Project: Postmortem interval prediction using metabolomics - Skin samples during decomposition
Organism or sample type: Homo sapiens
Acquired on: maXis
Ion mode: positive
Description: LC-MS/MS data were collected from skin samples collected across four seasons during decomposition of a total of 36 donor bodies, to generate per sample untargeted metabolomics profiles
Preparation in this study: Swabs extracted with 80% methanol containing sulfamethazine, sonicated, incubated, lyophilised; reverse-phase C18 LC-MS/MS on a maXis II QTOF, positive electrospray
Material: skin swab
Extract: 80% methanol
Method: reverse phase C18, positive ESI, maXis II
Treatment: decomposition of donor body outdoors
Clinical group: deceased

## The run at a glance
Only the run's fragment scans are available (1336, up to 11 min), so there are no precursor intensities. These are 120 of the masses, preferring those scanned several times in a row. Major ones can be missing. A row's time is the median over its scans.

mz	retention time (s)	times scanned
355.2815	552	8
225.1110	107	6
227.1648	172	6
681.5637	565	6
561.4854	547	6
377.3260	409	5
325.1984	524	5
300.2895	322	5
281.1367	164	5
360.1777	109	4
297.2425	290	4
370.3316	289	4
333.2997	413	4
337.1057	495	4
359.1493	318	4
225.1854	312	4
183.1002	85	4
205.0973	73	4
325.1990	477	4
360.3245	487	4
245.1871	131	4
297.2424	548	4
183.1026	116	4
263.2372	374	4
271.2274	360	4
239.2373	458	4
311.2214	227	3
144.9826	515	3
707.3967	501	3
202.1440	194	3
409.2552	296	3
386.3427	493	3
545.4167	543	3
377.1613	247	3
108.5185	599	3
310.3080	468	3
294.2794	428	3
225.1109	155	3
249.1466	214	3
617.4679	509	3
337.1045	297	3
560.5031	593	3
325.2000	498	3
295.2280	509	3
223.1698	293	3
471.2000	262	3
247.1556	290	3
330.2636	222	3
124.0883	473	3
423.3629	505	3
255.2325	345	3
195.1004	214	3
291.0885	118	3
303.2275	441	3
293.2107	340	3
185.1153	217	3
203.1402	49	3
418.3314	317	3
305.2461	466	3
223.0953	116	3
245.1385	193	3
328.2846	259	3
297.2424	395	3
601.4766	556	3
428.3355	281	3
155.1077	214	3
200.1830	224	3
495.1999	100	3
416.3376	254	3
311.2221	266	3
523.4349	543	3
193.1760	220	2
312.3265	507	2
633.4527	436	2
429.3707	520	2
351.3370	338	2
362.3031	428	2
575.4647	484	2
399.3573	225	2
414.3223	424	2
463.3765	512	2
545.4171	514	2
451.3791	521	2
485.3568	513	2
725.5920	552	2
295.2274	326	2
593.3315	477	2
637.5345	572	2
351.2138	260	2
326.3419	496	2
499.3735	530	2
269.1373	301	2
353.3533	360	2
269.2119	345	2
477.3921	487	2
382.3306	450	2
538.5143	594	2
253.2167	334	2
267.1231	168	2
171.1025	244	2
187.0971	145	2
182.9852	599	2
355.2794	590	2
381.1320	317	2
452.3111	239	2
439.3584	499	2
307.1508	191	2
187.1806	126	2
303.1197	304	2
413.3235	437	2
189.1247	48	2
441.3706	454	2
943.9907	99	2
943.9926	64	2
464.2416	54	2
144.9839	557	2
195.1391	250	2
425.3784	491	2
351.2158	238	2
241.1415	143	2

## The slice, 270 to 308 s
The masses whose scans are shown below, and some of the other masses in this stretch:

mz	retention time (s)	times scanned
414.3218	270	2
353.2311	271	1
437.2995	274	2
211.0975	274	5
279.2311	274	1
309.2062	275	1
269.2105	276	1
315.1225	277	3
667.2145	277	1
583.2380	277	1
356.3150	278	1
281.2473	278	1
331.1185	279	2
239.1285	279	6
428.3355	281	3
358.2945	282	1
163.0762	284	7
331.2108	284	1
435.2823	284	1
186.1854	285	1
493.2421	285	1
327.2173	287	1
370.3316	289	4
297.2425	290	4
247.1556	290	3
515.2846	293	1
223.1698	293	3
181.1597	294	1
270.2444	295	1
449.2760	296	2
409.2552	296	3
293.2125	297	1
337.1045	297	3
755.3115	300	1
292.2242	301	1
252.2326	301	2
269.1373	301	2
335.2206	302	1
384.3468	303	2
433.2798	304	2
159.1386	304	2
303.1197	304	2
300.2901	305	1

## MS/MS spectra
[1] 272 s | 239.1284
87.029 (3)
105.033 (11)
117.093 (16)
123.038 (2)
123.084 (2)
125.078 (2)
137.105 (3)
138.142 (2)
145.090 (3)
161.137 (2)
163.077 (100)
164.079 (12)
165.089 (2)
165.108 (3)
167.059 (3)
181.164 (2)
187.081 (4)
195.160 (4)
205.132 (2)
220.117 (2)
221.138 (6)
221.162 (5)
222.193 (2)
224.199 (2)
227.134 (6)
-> Ion C13H19O4+, likely [M+H]+ of C13H18O4; structure open. Estimated probability 0.84. Likely class: Benzene and substituted derivatives. This scan alone may not settle the call.
Candidates for C13H18O4 [M+H]+, with the chance of each:
  0.29 1-(2-hydroxypropoxy)propan-2-yl benzoate, CC(O)COCC(C)OC(=O)c1ccccc1
  0.06 1-(1-hydroxypropan-2-yloxy)propan-2-yl benzoate, CC(CO)OCC(C)OC(=O)c1ccccc1
  0.65 other
Peaks:
  105.033 = C7H5O+
  163.077 = C10H11O2+ (loss of C3H8O2)

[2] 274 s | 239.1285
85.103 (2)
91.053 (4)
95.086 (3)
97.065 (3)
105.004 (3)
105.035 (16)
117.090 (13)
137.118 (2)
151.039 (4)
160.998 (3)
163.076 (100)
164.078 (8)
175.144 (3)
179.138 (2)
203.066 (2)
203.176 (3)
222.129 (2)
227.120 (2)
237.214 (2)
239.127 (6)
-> Ion C13H19O4+, likely [M+H]+ of C13H18O4; structure open. Estimated probability 0.96. Likely class: Benzene and substituted derivatives.
Peaks:
  105.035 = C7H5O+
  117.090 = C6H13O2+
  163.076 = C10H11O2+ (loss of C3H8O2)
  239.127 = C13H19O4+ (precursor)

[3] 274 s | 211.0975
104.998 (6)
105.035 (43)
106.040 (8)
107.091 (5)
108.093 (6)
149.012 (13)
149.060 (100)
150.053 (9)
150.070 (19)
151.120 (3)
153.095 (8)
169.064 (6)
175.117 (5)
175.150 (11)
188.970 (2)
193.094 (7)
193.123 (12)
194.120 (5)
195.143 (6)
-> [M+H]+ of C11H14O4, probably 2-(2-Hydroxyethoxy)ethyl benzoate, O=C(OCCOCCO)c1ccccc1. Estimated probability 0.76. Likely class: Benzene and substituted derivatives. This scan alone may not settle the call.
Candidates for C11H14O4 [M+H]+, with the chance of each:
  0.76 2-(2-Hydroxyethoxy)ethyl benzoate, O=C(OCCOCCO)c1ccccc1
  0.24 other
Peaks:
  105.035 = C7H5O+ benzoyl
  149.060 = C9H9O2+ (loss of C2H6O2)

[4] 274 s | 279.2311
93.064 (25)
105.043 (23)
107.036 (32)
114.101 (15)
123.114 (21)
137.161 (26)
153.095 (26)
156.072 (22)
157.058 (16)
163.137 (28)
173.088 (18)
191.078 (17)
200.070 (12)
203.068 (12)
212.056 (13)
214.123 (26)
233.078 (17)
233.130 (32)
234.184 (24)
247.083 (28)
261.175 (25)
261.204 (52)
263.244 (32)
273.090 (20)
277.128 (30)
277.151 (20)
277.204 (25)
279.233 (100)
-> Best ion formula, uncertain: C18H31O2+. This scan alone may not settle the call. Much of the strong signal is not assigned to this ion.

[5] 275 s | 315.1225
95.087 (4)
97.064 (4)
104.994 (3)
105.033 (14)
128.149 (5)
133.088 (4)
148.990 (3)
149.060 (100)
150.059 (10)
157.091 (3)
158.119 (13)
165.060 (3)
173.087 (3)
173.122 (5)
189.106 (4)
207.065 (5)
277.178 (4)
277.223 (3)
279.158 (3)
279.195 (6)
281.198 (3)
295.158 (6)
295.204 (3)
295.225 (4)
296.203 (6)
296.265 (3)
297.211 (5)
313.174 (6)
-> Tentatively Diethylene glycol dibenzoate, O=C(OCCOCCOC(=O)c1ccccc1)c1ccccc1 or a related isomer (C18H18O5, [M+H]+). Estimated probability 0.59.
Candidates for C18H18O5 [M+H]+, with the chance of each:
  0.43 Diethylene glycol dibenzoate, O=C(OCCOCCOC(=O)c1ccccc1)c1ccccc1
  0.57 other
Peaks:
  95.087 = C7H11+
  105.033 = C7H5O+
  149.060 = C9H9O2+
  207.065 = C11H11O4+

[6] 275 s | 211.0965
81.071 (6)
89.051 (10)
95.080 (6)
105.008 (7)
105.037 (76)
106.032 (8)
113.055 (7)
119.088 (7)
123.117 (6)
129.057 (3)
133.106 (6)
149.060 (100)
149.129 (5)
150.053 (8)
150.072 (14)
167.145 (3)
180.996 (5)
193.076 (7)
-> [M+H]+ of C11H14O4, probably 2-(2-Hydroxyethoxy)ethyl benzoate, O=C(OCCOCCO)c1ccccc1. Estimated probability 0.77. Likely class: Benzene and substituted derivatives. This scan alone may not settle the call.
Candidates for C11H14O4 [M+H]+, with the chance of each:
  0.77 2-(2-Hydroxyethoxy)ethyl benzoate, O=C(OCCOCCO)c1ccccc1
  0.23 other
Peaks:
  81.071 = C6H9+
  123.117 = C9H15+ (loss of C2O4)
  149.060 = C9H9O2+ (loss of C2H6O2)

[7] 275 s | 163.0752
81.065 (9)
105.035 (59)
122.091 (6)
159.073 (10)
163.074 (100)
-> Best ion formula, uncertain: C10H11O2+. Possibly formed in the source. Estimated probability 0.72.
Peaks:
  105.035 = C7H5O+ (loss of C3H6O)
  163.074 = C10H11O2+ (precursor)

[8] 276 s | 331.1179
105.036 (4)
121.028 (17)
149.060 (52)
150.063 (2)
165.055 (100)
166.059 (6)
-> Ion C18H19O6+, likely [M+H]+ of C18H18O6; structure open. This scan alone may not settle the call. Estimated probability 0.74.
Peaks:
  121.028 = C7H5O2+
  149.060 = C9H9O2+
  165.055 = C9H9O3+

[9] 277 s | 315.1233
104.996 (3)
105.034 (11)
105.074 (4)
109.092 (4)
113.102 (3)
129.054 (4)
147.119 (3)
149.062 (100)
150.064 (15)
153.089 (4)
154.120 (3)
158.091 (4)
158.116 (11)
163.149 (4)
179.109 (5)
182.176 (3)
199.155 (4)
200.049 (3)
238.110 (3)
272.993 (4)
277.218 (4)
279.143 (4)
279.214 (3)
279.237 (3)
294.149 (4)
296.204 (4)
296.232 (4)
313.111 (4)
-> [M+H]+ of C18H18O5, probably Diethylene glycol dibenzoate, O=C(OCCOCCOC(=O)c1ccccc1)c1ccccc1. This scan alone may not settle the call. Estimated probability 0.83.
Candidates for C18H18O5 [M+H]+, with the chance of each:
  0.83 Diethylene glycol dibenzoate, O=C(OCCOCCOC(=O)c1ccccc1)c1ccccc1
  0.17 other
Peaks:
  105.034 = C7H5O+ benzoyl
  149.062 = C9H9O2+
  179.109 = C11H15O2+

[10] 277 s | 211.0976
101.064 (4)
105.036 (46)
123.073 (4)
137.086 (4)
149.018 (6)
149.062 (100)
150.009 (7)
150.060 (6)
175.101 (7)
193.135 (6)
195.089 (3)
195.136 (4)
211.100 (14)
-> [M+H]+ of C11H14O4, probably 2-(2-Hydroxyethoxy)ethyl benzoate, O=C(OCCOCCO)c1ccccc1. Estimated probability 0.77. Likely class: Benzene and substituted derivatives. This scan alone may not settle the call.
Candidates for C11H14O4 [M+H]+, with the chance of each:
  0.77 2-(2-Hydroxyethoxy)ethyl benzoate, O=C(OCCOCCO)c1ccccc1
  0.23 other
Peaks:
  149.062 = C9H9O2+ (loss of C2H6O2)

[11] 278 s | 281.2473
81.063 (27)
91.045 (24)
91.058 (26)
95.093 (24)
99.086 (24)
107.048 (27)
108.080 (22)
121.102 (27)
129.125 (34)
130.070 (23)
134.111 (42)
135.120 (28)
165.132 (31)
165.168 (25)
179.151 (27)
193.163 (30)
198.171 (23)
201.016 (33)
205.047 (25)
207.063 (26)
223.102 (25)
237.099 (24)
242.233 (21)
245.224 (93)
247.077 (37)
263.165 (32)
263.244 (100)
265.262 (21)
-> Best ion formula, uncertain: C18H33O2+. The call may need more than this one scan. Much of the strong signal is not assigned to this ion.

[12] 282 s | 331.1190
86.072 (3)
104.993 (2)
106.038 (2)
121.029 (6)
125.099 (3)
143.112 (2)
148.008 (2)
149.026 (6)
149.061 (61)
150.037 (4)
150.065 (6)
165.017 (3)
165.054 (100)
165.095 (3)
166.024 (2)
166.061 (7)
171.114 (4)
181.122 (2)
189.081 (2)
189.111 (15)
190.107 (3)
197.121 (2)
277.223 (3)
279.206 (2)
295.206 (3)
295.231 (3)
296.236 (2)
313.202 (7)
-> Ion C18H19O6+, likely [M+H]+ of C18H18O6; structure open. Estimated probability 0.94. Likely class: Benzene and substituted derivatives.
Candidates for C18H18O6 [M+H]+, with the chance of each:
  0.09 O=C(OCCOCCOC(=O)c1ccc(O)cc1)c1ccccc1 (in silico)
  0.05 O=C(OCCOCCOC(=O)c1ccccc1O)c1ccccc1 (in silico)
  0.86 other
Peaks:
  121.029 = C7H5O2+
  149.061 = C9H9O2+
  165.054 = C9H9O3+

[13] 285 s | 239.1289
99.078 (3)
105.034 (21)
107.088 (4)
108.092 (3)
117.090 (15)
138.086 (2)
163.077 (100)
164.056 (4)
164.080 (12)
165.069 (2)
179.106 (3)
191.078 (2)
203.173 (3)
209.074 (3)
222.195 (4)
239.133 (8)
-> Ion C13H19O4+, likely [M+H]+ of C13H18O4; structure open. Estimated probability 0.97. Likely class: Benzene and substituted derivatives.
Peaks:
  105.034 = C7H5O+
  117.090 = C6H13O2+
  163.077 = C10H11O2+ (loss of C3H8O2)

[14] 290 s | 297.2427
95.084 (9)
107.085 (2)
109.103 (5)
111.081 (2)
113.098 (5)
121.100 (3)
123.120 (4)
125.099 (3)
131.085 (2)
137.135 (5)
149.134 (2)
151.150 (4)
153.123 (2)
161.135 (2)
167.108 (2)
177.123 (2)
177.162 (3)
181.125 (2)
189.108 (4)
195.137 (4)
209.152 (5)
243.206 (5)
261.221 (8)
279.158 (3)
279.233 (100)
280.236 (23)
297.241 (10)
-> The ion is C18H33O3+. Estimated probability 1.00.
Peaks:
  95.084 = C7H11+
  109.103 = C8H13+
  113.098 = C7H13O+
  195.137 = C12H19O2+
  209.152 = C13H21O2+ (loss of C5H12O)
  261.221 = C18H29O+ (loss of 2 H2O)
  279.233 = C18H31O2+ (loss of H2O)
  297.241 = C18H33O3+ (precursor)

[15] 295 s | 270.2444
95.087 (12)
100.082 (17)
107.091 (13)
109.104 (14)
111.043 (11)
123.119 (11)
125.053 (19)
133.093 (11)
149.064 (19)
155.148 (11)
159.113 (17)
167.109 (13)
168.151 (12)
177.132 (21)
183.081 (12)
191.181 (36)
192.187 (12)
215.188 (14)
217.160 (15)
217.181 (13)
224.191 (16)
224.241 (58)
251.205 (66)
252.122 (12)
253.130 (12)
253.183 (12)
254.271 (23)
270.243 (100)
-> Losses from the precursor: CH2O2 to 224.241. Fragments with one fitting formula: 123.119 C9H15+, 95.087 C7H11+.

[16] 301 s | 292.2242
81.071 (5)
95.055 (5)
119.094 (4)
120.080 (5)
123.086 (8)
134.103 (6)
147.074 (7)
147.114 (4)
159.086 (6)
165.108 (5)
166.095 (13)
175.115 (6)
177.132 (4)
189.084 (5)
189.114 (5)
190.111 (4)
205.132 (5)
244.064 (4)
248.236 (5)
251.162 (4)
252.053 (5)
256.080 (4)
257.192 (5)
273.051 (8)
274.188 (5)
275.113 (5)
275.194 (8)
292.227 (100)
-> Losses from the precursor: CO2 to 248.236. Fragments with one fitting formula: 81.071 C6H9+.

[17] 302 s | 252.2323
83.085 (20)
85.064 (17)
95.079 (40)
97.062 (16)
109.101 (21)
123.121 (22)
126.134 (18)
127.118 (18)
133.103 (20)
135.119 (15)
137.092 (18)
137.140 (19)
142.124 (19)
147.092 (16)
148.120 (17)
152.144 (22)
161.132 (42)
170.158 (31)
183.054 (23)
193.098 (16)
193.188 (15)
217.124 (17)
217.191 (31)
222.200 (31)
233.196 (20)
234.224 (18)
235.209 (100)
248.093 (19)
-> Losses from the precursor: H2O to 234.224. Fragments with one fitting formula: 152.144 C10H18N+, 142.124 C8H16NO+, 83.085 C6H11+.

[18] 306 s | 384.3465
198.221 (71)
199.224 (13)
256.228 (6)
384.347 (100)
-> The ion is C23H46NO3+. Estimated probability 0.99.
Peaks:
  198.221 = C13H28N+
  256.228 = C15H30NO2+
  384.347 = C23H46NO3+ (precursor)

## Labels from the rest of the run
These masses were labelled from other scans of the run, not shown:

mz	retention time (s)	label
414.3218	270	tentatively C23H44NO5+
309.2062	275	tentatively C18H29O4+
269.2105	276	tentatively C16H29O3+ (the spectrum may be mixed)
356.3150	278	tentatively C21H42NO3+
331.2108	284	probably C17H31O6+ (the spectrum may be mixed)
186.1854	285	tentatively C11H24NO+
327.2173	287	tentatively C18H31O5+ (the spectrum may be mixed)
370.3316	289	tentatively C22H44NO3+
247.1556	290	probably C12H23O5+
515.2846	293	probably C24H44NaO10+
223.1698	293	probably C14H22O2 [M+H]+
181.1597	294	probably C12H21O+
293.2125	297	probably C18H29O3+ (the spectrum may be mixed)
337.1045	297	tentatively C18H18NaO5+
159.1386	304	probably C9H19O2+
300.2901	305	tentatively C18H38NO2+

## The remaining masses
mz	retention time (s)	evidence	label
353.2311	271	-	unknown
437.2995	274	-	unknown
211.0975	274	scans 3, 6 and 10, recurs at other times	likely 2-(2-Hydroxyethoxy)ethyl benzoate, C11H14O4 [M+H]+, usually a lab contaminant (perhaps background, or a peak's tail)
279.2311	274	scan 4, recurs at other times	tentatively C18H31O2+ (the spectrum may be mixed) (perhaps background, or a peak's tail)
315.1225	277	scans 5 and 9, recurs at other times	likely Diethylene glycol dibenzoate, C18H18O5 [M+H]+, usually a lab contaminant (perhaps background, or a peak's tail)
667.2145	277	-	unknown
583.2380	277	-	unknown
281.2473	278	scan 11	tentatively C18H33O2+ (the spectrum may be mixed)
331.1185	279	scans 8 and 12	probably C18H18O6 [M+H]+
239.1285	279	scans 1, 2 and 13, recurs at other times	probably C13H18O4 [M+H]+ (perhaps background, or a peak's tail)
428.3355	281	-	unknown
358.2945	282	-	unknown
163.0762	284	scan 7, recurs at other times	tentatively C10H11O2+ (perhaps background, or a peak's tail)
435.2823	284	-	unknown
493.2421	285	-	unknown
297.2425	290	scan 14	C18H33O3+
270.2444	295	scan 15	unknown
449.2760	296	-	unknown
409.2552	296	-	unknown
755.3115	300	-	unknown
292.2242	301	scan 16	unknown
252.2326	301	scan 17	unknown
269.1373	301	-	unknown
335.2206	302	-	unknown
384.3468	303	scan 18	C23H46NO3+
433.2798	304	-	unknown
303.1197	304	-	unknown